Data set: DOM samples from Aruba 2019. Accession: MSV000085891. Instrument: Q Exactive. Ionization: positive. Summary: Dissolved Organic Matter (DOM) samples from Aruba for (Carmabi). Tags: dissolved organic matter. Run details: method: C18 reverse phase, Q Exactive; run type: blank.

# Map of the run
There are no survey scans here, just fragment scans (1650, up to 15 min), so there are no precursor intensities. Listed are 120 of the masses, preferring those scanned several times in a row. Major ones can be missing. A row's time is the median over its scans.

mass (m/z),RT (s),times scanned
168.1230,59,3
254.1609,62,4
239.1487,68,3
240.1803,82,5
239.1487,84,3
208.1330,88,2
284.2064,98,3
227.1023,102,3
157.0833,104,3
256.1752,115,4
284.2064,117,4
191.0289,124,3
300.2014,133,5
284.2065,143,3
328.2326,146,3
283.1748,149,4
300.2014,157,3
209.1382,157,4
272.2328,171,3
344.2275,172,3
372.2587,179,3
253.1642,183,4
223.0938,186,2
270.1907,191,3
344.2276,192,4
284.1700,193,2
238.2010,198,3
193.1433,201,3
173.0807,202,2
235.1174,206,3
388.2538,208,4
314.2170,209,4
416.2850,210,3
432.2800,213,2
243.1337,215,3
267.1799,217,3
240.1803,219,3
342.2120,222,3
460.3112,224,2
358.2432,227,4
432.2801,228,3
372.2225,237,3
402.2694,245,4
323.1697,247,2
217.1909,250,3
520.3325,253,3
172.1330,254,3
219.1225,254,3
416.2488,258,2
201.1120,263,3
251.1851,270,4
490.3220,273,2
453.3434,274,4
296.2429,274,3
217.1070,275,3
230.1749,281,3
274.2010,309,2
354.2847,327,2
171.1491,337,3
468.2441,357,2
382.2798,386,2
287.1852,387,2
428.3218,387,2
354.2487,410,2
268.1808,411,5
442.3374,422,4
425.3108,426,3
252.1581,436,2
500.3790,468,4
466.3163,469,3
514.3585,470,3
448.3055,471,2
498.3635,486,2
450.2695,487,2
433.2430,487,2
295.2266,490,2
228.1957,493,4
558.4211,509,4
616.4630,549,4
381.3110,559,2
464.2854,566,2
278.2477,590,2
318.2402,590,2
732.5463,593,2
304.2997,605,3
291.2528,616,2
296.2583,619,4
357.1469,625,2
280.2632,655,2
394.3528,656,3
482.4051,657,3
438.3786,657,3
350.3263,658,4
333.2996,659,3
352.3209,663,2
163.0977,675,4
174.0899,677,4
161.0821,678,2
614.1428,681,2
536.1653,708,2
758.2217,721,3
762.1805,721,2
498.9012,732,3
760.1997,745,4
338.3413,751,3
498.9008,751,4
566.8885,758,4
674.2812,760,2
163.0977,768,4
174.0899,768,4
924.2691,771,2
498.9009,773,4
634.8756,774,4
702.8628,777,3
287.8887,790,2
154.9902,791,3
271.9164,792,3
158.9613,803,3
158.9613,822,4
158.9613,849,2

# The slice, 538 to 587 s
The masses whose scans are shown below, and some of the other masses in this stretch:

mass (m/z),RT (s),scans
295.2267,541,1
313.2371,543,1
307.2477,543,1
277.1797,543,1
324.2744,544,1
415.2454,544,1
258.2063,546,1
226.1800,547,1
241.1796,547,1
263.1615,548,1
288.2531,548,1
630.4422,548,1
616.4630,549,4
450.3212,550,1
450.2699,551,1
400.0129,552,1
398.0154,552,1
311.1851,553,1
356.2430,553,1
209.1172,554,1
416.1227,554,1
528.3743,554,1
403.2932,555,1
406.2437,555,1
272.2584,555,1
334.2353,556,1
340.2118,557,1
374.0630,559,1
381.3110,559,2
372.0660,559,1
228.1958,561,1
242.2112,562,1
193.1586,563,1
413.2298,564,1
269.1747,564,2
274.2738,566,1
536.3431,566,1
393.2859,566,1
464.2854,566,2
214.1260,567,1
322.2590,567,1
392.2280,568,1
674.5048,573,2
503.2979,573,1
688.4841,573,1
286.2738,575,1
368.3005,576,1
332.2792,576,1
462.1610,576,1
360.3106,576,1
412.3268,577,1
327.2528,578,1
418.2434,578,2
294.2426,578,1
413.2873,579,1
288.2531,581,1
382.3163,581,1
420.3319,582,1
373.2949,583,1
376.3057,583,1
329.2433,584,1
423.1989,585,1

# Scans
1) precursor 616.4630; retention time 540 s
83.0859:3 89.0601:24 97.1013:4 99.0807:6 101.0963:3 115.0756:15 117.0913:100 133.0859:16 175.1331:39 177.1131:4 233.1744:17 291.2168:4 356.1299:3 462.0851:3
[M+NH4]+ of C30H62O11: PPG (10), CC(O)COC(C)COC(C)COC(C)COC(C)COC(C)COC(C)COC(C)COC(C)COC(C)CO, or an isomer much like it. (p = 0.91).
Candidates for C30H62O11 [M+NH4]+, with the chance of each:
  PPG (10), CC(O)COC(C)COC(C)COC(C)COC(C)COC(C)COC(C)COC(C)COC(C)COC(C)CO, p=46%
  CC(O)COC(C)COC(C)COC(C)COC(C)COCC(C)OCC(C)OCC(C)OCC(C)OCC(C)O, p=10%
  not listed, p=44%
Annotated peaks:
  m/z 233.1744 C12H25O4+
  m/z 175.1331 C9H19O3+
  m/z 133.0859 C6H13O3+
  m/z 117.0913 C6H13O2+
  m/z 115.0756 C6H11O2+
  m/z 99.0807 C6H11O+
  m/z 97.1013 C7H13+
  m/z 89.0601 C4H9O2+

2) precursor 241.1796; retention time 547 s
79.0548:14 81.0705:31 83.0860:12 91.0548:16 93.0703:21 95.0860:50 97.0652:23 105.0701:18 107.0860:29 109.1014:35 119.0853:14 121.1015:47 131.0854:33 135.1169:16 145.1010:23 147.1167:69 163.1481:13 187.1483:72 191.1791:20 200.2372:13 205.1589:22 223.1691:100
Tentatively the lipid FA 14:2;O (C14H24O3, [M+H]+). (p = 0.51).
Annotated peaks:
  m/z 223.1691 C14H23O2+ (H2O lost)
  m/z 205.1589 C14H21O+ (2 H2O lost)
  m/z 187.1483 C14H19+ (3 H2O lost)
  m/z 163.1481 C12H19+ (C2H6O3 lost)
  m/z 147.1167 C11H15+
  m/z 145.1010 C11H13+
  m/z 135.1169 C10H15+
  m/z 131.0854 C10H11+
  m/z 121.1015 C9H13+
  m/z 119.0853 C9H11+
  m/z 109.1014 C8H13+
  m/z 107.0860 C8H11+
  m/z 105.0701 C8H9+
  m/z 97.0652 C6H9O+
  m/z 95.0860 C7H11+
  m/z 93.0703 C7H9+
  m/z 91.0548 C7H7+
  m/z 83.0860 C6H11+
  m/z 81.0705 C6H9+
  m/z 79.0548 C6H7+

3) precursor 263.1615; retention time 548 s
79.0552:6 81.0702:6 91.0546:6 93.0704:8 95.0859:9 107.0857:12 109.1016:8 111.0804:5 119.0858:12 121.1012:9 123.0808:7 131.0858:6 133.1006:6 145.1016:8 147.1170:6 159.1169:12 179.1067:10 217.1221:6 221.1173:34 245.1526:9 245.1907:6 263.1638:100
Elutes with scan 2, and together they fit one molecule, C14H24O3, as [M+H]+ there and [M+Na]+ here. From this scan alone: Mass differences fit H2O to 245.1526. By mass alone: 123.0808 C8H11O+, 121.1012 C9H13+, 111.0804 C7H11O+, 109.1016 C8H13+, 107.0857 C8H11+, 95.0859 C7H11+, 93.0704 C7H9+, 81.0702 C6H9+. Formula: undetermined. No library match.

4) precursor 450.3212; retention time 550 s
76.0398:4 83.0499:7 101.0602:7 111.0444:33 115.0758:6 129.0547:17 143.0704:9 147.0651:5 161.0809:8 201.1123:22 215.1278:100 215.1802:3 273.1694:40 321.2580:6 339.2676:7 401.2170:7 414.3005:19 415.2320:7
The ion is C26H44NO5+. (p = 0.98). Likely class: Steroids and steroid derivatives.
Annotated peaks:
  m/z 414.3005 C26H40NO3+ (2 H2O lost)
  m/z 321.2580 C24H33+
  m/z 273.1694 C14H25O5+
  m/z 215.1278 C11H19O4+
  m/z 201.1123 C10H17O4+
  m/z 161.0809 C7H13O4+
  m/z 147.0651 C6H11O4+
  m/z 143.0704 C7H11O3+
  m/z 129.0547 C6H9O3+
  m/z 115.0758 C6H11O2+
  m/z 111.0444 C6H7O2+
  m/z 101.0602 C5H9O2+
  m/z 83.0499 C5H7O+

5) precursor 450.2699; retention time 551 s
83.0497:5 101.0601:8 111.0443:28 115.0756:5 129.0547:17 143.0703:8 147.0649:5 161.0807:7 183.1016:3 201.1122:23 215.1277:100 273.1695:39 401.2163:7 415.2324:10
C21H40NO9+; most likely C21H36O9 as [M+NH4]+. No structure assigned. (p = 0.99).
Annotated peaks:
  m/z 415.2324 C21H35O8+ (H2O + NH3 lost)
  m/z 273.1695 C14H25O5+
  m/z 215.1277 C11H19O4+
  m/z 201.1122 C10H17O4+
  m/z 161.0807 C7H13O4+
  m/z 147.0649 C6H11O4+
  m/z 143.0703 C7H11O3+
  m/z 129.0547 C6H9O3+
  m/z 115.0756 C6H11O2+
  m/z 111.0443 C6H7O2+
  m/z 101.0601 C5H9O2+
  m/z 83.0497 C5H7O+

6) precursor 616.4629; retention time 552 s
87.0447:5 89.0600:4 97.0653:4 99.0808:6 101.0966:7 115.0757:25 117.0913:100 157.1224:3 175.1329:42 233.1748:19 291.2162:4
[M+NH4]+ of C30H62O11: PPG (10), CC(O)COC(C)COC(C)COC(C)COC(C)COC(C)COC(C)COC(C)COC(C)COC(C)CO, or an isomer much like it. (p = 0.95). Likely class: Organooxygen compounds.
Candidates for C30H62O11 [M+NH4]+, with the chance of each:
  PPG (10), CC(O)COC(C)COC(C)COC(C)COC(C)COC(C)COC(C)COC(C)COC(C)COC(C)CO, p=48%
  CC(O)COC(C)COC(C)COC(C)COC(C)COCC(C)OCC(C)OCC(C)OCC(C)OCC(C)O, p=10%
  not listed, p=42%
Annotated peaks:
  m/z 233.1748 C12H25O4+
  m/z 175.1329 C9H19O3+
  m/z 117.0913 C6H13O2+
  m/z 115.0757 C6H11O2+
  m/z 101.0966 C6H13O+
  m/z 99.0808 C6H11O+
  m/z 87.0447 C4H7O2+

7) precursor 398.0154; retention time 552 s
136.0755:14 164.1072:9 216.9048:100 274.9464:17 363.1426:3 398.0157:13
C17H18BrClNO3+; most likely C17H17BrClNO3 as [M+H]+. No structure assigned. (p = 0.98). Likely class: Benzene and substituted derivatives.
Annotated peaks:
  m/z 398.0157 C17H18BrClNO3+ (precursor)
  m/z 274.9464 C10H9BrClO2+
  m/z 216.9048 C7H3BrClO+
  m/z 164.1072 C10H14NO+
  m/z 136.0755 C8H10NO+

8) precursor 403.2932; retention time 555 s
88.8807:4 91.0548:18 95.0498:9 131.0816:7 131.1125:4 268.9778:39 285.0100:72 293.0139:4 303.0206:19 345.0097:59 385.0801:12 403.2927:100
Tentative composition C22H40N2NaO3+. This ion alone may not settle the call. Much of the strong signal is not assigned to this ion.

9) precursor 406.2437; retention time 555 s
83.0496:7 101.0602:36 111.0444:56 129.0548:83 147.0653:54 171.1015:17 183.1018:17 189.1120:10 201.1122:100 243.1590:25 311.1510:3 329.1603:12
C19H36NO8+; most likely C19H32O8 as [M+NH4]+. No structure assigned. (p = 1.00).
Annotated peaks:
  m/z 329.1603 C16H25O7+
  m/z 243.1590 C13H23O4+
  m/z 201.1122 C10H17O4+
  m/z 189.1120 C9H17O4+
  m/z 183.1018 C10H15O3+
  m/z 171.1015 C9H15O3+
  m/z 147.0653 C6H11O4+
  m/z 129.0548 C6H9O3+
  m/z 111.0444 C6H7O2+
  m/z 101.0602 C5H9O2+
  m/z 83.0496 C5H7O+

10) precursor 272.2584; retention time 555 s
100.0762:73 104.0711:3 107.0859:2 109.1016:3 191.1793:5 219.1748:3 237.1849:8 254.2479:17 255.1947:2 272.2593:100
C16H34NO2+; most likely C16H33NO2 as [M+H]+. No structure assigned. (p = 0.87).
Annotated peaks:
  m/z 272.2593 C16H34NO2+ (precursor)
  m/z 254.2479 C16H32NO+ (H2O lost)
  m/z 191.1793 C14H23+
  m/z 109.1016 C8H13+
  m/z 104.0711 C4H10NO2+
  m/z 100.0762 C5H10NO+

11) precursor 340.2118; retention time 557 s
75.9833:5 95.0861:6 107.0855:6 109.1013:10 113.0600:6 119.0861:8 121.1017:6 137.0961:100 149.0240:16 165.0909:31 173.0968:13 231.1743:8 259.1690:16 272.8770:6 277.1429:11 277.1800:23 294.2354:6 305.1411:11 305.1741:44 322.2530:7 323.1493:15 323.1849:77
C18H30NO5+; most likely C18H26O5 as [M+NH4]+. No structure assigned. (p = 0.80).
Annotated peaks:
  m/z 277.1800 C17H25O3+ (CH5NO2 lost)
  m/z 259.1690 C17H23O2+
  m/z 231.1743 C16H23O+
  m/z 173.0968 C12H13O+
  m/z 165.0909 C10H13O2+
  m/z 149.0240 C8H5O3+
  m/z 137.0961 C9H13O+
  m/z 121.1017 C9H13+
  m/z 119.0861 C9H11+
  m/z 113.0600 C6H9O2+
  m/z 109.1013 C8H13+
  m/z 107.0855 C8H11+
  m/z 95.0861 C7H11+

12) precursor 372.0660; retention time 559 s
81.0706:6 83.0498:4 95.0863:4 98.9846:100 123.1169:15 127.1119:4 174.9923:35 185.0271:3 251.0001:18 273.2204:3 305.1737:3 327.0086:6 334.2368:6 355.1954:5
Tentative composition C11H26Cl3NO4P+.

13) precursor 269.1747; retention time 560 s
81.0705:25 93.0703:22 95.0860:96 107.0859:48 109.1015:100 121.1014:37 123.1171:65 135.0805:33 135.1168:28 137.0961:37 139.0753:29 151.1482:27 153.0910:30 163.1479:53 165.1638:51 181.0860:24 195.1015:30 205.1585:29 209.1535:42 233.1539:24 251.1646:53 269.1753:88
The ion is C15H25O4+. (p = 1.00).
Annotated peaks:
  m/z 269.1753 C15H25O4+ (precursor)
  m/z 251.1646 C15H23O3+ (H2O lost)
  m/z 233.1539 C15H21O2+ (2 H2O lost)
  m/z 209.1535 C13H21O2+ (C2H4O2 lost)
  m/z 205.1585 C14H21O+ (CH2O2 + H2O lost)
  m/z 195.1015 C11H15O3+ (C4H10O lost)
  m/z 181.0860 C10H13O3+ (C5H12O lost)
  m/z 165.1638 C12H21+
  m/z 163.1479 C12H19+
  m/z 153.0910 C9H13O2+
  m/z 151.1482 C11H19+
  m/z 139.0753 C8H11O2+
  m/z 137.0961 C9H13O+
  m/z 135.1168 C10H15+
  m/z 135.0805 C9H11O+
  m/z 123.1171 C9H15+
  m/z 121.1014 C9H13+
  m/z 109.1015 C8H13+
  m/z 107.0859 C8H11+
  m/z 95.0860 C7H11+
  m/z 93.0703 C7H9+
  m/z 81.0705 C6H9+

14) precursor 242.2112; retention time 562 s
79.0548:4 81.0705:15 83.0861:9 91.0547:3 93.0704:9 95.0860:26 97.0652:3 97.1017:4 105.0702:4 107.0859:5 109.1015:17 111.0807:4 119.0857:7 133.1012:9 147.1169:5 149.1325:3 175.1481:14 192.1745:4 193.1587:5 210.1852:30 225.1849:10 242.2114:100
The ion is C14H28NO2+. (p = 1.00).
Annotated peaks:
  m/z 242.2114 C14H28NO2+ (precursor)
  m/z 225.1849 C14H25O2+ (NH3 lost)
  m/z 210.1852 C13H24NO+ (CH4O lost)
  m/z 193.1587 C13H21O+
  m/z 192.1745 C13H22N+
  m/z 175.1481 C13H19+
  m/z 149.1325 C11H17+
  m/z 147.1169 C11H15+
  m/z 133.1012 C10H13+
  m/z 119.0857 C9H11+
  m/z 111.0807 C7H11O+
  m/z 109.1015 C8H13+
  m/z 107.0859 C8H11+
  m/z 105.0702 C8H9+
  m/z 97.1017 C7H13+
  m/z 97.0652 C6H9O+
  m/z 95.0860 C7H11+
  m/z 93.0704 C7H9+
  m/z 91.0547 C7H7+
  m/z 83.0861 C6H11+
  m/z 81.0705 C6H9+
  m/z 79.0548 C6H7+

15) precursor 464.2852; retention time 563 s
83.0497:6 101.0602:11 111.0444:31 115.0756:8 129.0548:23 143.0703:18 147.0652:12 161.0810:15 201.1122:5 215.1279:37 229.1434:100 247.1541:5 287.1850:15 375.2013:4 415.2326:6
C22H42NO9+; most likely C22H38O9 as [M+NH4]+. No structure assigned. (p = 0.98).
Annotated peaks:
  m/z 415.2326 C21H35O8+
  m/z 287.1850 C15H27O5+
  m/z 247.1541 C12H23O5+
  m/z 229.1434 C12H21O4+
  m/z 215.1279 C11H19O4+
  m/z 201.1122 C10H17O4+
  m/z 161.0810 C7H13O4+
  m/z 147.0652 C6H11O4+
  m/z 143.0703 C7H11O3+
  m/z 129.0548 C6H9O3+
  m/z 115.0756 C6H11O2+
  m/z 111.0444 C6H7O2+
  m/z 101.0602 C5H9O2+
  m/z 83.0497 C5H7O+

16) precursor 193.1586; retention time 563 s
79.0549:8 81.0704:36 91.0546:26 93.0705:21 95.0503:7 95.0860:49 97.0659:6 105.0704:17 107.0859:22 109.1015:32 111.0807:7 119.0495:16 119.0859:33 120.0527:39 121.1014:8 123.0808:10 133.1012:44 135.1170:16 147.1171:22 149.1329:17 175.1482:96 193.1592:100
The ion is C13H21O+. Possibly formed in the source. (p = 1.00).
Annotated peaks:
  m/z 193.1592 C13H21O+ (precursor)
  m/z 175.1482 C13H19+ (H2O lost)
  m/z 149.1329 C11H17+ (C2H4O lost)
  m/z 147.1171 C11H15+ (C2H6O lost)
  m/z 135.1170 C10H15+ (C3H6O lost)
  m/z 133.1012 C10H13+ (C3H8O lost)
  m/z 123.0808 C8H11O+ (C5H10 lost)
  m/z 121.1014 C9H13+ (C4H8O lost)
  m/z 119.0859 C9H11+ (C4H10O lost)
  m/z 111.0807 C7H11O+ (C6H10 lost)
  m/z 109.1015 C8H13+ (C5H8O lost)
  m/z 107.0859 C8H11+ (C5H10O lost)
  m/z 105.0704 C8H9+ (C5H12O lost)
  m/z 97.0659 C6H9O+ (C7H12 lost)
  m/z 95.0860 C7H11+ (C6H10O lost)
  m/z 95.0503 C6H7O+ (C7H14 lost)
  m/z 93.0705 C7H9+
  m/z 91.0546 C7H7+
  m/z 81.0704 C6H9+
  m/z 79.0549 C6H7+

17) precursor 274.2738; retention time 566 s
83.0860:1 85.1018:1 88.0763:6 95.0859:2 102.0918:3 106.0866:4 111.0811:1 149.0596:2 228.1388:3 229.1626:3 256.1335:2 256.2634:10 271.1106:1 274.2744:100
The ion is C16H36NO2+. (p = 1.00).
Annotated peaks:
  m/z 274.2744 C16H36NO2+ (precursor)
  m/z 256.2634 C16H34NO+ (H2O lost)
  m/z 111.0811 C7H11O+
  m/z 95.0859 C7H11+
  m/z 85.1018 C6H13+
  m/z 83.0860 C6H11+

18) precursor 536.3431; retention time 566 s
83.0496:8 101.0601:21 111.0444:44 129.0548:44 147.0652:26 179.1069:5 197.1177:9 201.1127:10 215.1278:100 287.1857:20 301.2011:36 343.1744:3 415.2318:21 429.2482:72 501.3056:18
C26H50NO10+; most likely C26H46O10 as [M+NH4]+. No structure assigned. (p = 0.96).
Annotated peaks:
  m/z 501.3056 C26H45O9+ (H2O + NH3 lost)
  m/z 301.2011 C16H29O5+
  m/z 287.1857 C15H27O5+
  m/z 215.1278 C11H19O4+
  m/z 201.1127 C10H17O4+
  m/z 197.1177 C11H17O3+
  m/z 179.1069 C11H15O2+
  m/z 147.0652 C6H11O4+
  m/z 129.0548 C6H9O3+
  m/z 111.0444 C6H7O2+
  m/z 101.0601 C5H9O2+
  m/z 83.0496 C5H7O+

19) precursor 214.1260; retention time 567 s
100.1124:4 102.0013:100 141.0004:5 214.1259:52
Best structure, with high confidence: Octhilinone, CCCCCCCCn1sccc1=O (C11H19NOS, [M+H]+). (p = 0.93).
Candidates for C11H19NOS [M+H]+, with the chance of each:
  Octhilinone, CCCCCCCCn1sccc1=O, p=93%
  not listed, p=7%
Annotated peaks:
  m/z 214.1259 C11H20NOS+ (precursor)
  m/z 102.0013 C3H4NOS+

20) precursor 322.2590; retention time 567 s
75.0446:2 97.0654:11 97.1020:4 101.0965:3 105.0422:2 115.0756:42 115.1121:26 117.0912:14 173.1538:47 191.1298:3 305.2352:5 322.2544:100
Formula candidates: C16H36NO5+, score 0.84. The first would be C16H32O5 as [M+NH4]+. If C16H36NO5+: peaks explained: 173.1538 C10H21O2+, 117.0912 C6H13O2+, 115.1121 C7H15O+, 115.0756 C6H11O2+, 101.0965 C6H13O+, 97.1020 C7H13+, 97.0654 C6H9O+, 75.0446 C3H7O2+. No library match.

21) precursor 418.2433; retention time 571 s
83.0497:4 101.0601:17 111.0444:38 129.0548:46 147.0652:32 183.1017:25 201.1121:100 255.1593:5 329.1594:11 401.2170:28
Formula C20H32O8, ion [M+NH4]+. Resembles (AA-BD)2 cylic (O1CCCCOC(=O)CCCCC(=O)OCCCCOC(=O)CCCCC1=O) but not peak for peak; possibly an isomer.
Annotated peaks:
  m/z 401.2170 C20H33O8+ (NH3 lost)
  m/z 255.1593 C14H23O4+
  m/z 201.1121 C10H17O4+
  m/z 183.1017 C10H15O3+
  m/z 147.0652 C6H11O4+
  m/z 129.0548 C6H9O3+
  m/z 111.0444 C6H7O2+
  m/z 101.0601 C5H9O2+
  m/z 83.0497 C5H7O+

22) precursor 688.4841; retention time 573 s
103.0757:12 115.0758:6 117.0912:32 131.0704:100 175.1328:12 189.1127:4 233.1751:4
C33H70NO13+; most likely C33H66O13 as [M+NH4]+. No structure assigned. (p = 0.98).
Candidates for C33H66O13 [M+NH4]+, with the chance of each:
  CC(O)COC(C)COC(C)COC(C)COC(C)COC(C)COC(C)COC(C)COC(C)COC(C)COC(C)C(=O)O (in silico), p=12%
  CC(O)COC(C)COC(C)COC(C)COC(C)COC(C)COC(C)COC(C)COC(C)COC(C)COCCC(=O)O, p=6%
  not listed, p=82%
Annotated peaks:
  m/z 175.1328 C9H19O3+
  m/z 131.0704 C6H11O3+
  m/z 117.0912 C6H13O2+
  m/z 115.0758 C6H11O2+
  m/z 103.0757 C5H11O2+

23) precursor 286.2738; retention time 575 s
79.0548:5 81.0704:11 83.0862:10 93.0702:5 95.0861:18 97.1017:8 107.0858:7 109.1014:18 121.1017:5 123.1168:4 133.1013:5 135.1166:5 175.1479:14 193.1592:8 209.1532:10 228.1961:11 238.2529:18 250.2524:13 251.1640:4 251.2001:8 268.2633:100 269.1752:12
C17H36NO2+; most likely C17H35NO2 as [M+H]+. No structure assigned. (p = 0.95).
Annotated peaks:
  m/z 268.2633 C17H34NO+ (H2O lost)
  m/z 238.2529 C16H32N+ (CH4O2 lost)
  m/z 228.1961 C13H26NO2+ (C4H10 lost)
  m/z 135.1166 C10H15+
  m/z 133.1013 C10H13+
  m/z 121.1017 C9H13+
  m/z 109.1014 C8H13+
  m/z 107.0858 C8H11+
  m/z 97.1017 C7H13+
  m/z 95.0861 C7H11+
  m/z 93.0702 C7H9+
  m/z 83.0862 C6H11+
  m/z 81.0704 C6H9+
  m/z 79.0548 C6H7+

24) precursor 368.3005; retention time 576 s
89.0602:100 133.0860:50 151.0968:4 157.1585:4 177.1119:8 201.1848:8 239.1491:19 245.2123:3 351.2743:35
[M+NH4]+ of C18H38O6, probably 3,6,9,12,15-Pentaoxatricosan-1-ol, CCCCCCCCOCCOCCOCCOCCOCCO. (p = 0.70). Likely class: Organooxygen compounds.
Candidates for C18H38O6 [M+NH4]+, with the chance of each:
  3,6,9,12,15-Pentaoxatricosan-1-ol, CCCCCCCCOCCOCCOCCOCCOCCO, p=70%
  not listed, p=30%
Annotated peaks:
  m/z 351.2743 C18H39O6+ (NH3 lost)
  m/z 239.1491 C10H23O6+ from *OCCOCCOCCOCCOCCO
  m/z 201.1848 C12H25O2+ from *CCOCCOCCCCCCCC
  m/z 177.1119 C8H17O4+ from *CCOCCOCCOCCO
  m/z 151.0968 C6H15O4+ from *OCCOCCOCCO
  m/z 133.0860 C6H13O3+ from *CCOCCOCCO
  m/z 89.0602 C4H9O2+ from *CCOCCO

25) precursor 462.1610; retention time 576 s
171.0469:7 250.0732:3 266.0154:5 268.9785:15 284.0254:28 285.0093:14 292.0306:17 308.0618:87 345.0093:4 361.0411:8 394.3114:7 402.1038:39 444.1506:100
Precursor ion composition C19H28NO12+; no structure assigned.
Annotated peaks:
  m/z 444.1506 C19H26NO11+ (H2O lost)
  m/z 402.1038 C16H20NO11+ (C3H8O lost)
  m/z 361.0411 C13H13O12+
  m/z 308.0618 C10H14NO10+
  m/z 292.0306 C9H10NO10+
  m/z 285.0093 C7H9O12+
  m/z 284.0254 C7H10NO11+
  m/z 266.0154 C7H8NO10+

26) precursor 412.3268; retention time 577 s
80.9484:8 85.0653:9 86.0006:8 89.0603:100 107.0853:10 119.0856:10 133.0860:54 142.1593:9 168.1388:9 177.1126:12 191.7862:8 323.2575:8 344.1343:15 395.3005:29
C20H46NO7+; most likely C20H42O7 as [M+NH4]+. No structure assigned. (p = 0.93).
Candidates for C20H42O7 [M+NH4]+, with the chance of each:
  CCCCCCCCOCCOCCOCCOCCOCCOCCO, p=50%
  not listed, p=50%
Annotated peaks:
  m/z 395.3005 C20H43O7+ (NH3 lost)
  m/z 177.1126 C8H17O4+
  m/z 168.1388 C10H18NO+
  m/z 133.0860 C6H13O3+
  m/z 119.0856 C9H11+
  m/z 107.0853 C8H11+
  m/z 89.0603 C4H9O2+
  m/z 85.0653 C5H9O+

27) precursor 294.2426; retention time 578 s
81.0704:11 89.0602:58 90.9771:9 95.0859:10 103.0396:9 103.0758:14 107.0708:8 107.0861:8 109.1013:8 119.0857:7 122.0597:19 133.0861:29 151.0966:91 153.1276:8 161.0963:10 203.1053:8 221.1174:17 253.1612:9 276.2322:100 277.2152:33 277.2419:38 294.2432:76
The ion is C18H32NO2+. (p = 0.99).
Annotated peaks:
  m/z 294.2432 C18H32NO2+ (precursor)
  m/z 276.2322 C18H30NO+ (H2O lost)
  m/z 161.0963 C11H13O+
  m/z 153.1276 C10H17O+
  m/z 122.0597 C7H8NO+
  m/z 119.0857 C9H11+
  m/z 109.1013 C8H13+
  m/z 107.0861 C8H11+
  m/z 103.0758 C5H11O2+
  m/z 95.0859 C7H11+
  m/z 81.0704 C6H9+

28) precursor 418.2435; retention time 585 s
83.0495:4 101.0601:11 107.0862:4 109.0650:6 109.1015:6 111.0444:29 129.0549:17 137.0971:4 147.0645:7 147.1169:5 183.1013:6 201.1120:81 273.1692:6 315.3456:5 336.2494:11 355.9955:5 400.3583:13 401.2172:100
The ion is C20H36NO8+. (p = 1.00).
Annotated peaks:
  m/z 401.2172 C20H33O8+ (NH3 lost)
  m/z 273.1692 C14H25O5+
  m/z 201.1120 C10H17O4+
  m/z 183.1013 C10H15O3+
  m/z 147.1169 C11H15+
  m/z 147.0645 C6H11O4+
  m/z 137.0971 C9H13O+
  m/z 129.0549 C6H9O3+
  m/z 111.0444 C6H7O2+
  m/z 109.1015 C8H13+
  m/z 109.0650 C7H9O+
  m/z 107.0862 C8H11+
  m/z 101.0601 C5H9O2+

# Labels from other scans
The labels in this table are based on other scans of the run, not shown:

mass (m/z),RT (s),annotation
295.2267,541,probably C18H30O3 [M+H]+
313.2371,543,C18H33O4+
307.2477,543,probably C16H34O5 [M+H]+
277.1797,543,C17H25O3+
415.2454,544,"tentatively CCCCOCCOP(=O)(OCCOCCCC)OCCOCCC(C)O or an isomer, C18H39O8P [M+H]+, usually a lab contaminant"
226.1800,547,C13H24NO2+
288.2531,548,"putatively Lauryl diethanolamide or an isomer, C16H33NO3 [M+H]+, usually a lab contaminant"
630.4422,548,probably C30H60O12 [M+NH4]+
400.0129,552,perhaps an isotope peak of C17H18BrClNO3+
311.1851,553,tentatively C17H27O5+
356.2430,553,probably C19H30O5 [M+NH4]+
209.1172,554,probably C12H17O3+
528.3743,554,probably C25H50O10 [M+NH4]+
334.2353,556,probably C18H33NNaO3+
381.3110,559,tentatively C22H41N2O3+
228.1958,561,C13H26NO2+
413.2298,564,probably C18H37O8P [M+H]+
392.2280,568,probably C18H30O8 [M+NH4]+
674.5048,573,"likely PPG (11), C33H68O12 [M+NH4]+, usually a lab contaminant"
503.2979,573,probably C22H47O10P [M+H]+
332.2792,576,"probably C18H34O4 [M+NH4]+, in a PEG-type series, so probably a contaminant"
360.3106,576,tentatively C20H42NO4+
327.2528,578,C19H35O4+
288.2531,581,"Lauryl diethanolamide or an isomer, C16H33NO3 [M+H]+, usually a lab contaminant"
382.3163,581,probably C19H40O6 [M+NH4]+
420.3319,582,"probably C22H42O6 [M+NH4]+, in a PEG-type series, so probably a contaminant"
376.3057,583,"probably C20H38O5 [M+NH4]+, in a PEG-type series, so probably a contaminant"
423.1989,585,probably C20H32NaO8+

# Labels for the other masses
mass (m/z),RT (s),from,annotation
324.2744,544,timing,probably [M+NH4]+ of the molecule that gives 307.2477 (C16H34O5)
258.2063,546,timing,probably [M+NH4]+ of the molecule that gives 241.1796 (tentatively FA 14:2;O)
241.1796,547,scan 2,"tentatively FA 14:2;O, C14H24O3 [M+H]+"
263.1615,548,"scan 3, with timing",probably [M+Na]+ of the molecule that gives 241.1796 (tentatively FA 14:2;O)
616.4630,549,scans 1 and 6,"PPG (10) or an isomer, C30H62O11 [M+NH4]+, usually a lab contaminant"
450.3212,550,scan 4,C26H44NO5+
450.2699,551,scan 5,probably C21H36O9 [M+NH4]+
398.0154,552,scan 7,probably C17H17BrClNO3 [M+H]+
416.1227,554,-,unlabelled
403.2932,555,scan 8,tentatively C22H40N2NaO3+ (the spectrum may be mixed)
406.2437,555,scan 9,probably C19H32O8 [M+NH4]+
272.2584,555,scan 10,probably C16H33NO2 [M+H]+
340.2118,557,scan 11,probably C18H26O5 [M+NH4]+
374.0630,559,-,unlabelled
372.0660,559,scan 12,tentatively C11H26Cl3NO4P+
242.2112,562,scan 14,C14H28NO2+
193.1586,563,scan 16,C13H21O+
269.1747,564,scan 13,C15H25O4+
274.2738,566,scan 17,C16H36NO2+
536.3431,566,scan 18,probably C26H46O10 [M+NH4]+
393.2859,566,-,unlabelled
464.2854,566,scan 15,probably C22H38O9 [M+NH4]+
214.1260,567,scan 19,"Octhilinone, C11H19NOS [M+H]+, usually a lab contaminant"
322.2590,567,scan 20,unlabelled
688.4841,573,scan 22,probably C33H66O13 [M+NH4]+
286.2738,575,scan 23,probably C17H35NO2 [M+H]+
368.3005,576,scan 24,"likely 3,6,9,12,15-Pentaoxatricosan-1-ol, C18H38O6 [M+NH4]+, usually a lab contaminant"
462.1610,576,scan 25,C19H28NO12+
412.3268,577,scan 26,probably C20H42O7 [M+NH4]+
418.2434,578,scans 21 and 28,"tentatively (AA-BD)2 cylic or an isomer, C20H32O8 [M+NH4]+, usually a lab contaminant"
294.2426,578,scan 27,C18H32NO2+
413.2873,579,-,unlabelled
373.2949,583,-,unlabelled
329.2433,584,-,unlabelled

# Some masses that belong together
- At 543 s, 2 masses probably come from one molecule, C16H34O5: 307.2477 [M+H]+ and 324.2744 [M+NH4]+.
- At 547 s, 3 masses probably come from one molecule, tentatively FA 14:2;O (C14H24O3): 241.1796 [M+H]+, 263.1615 [M+Na]+ and 258.2063 [M+NH4]+.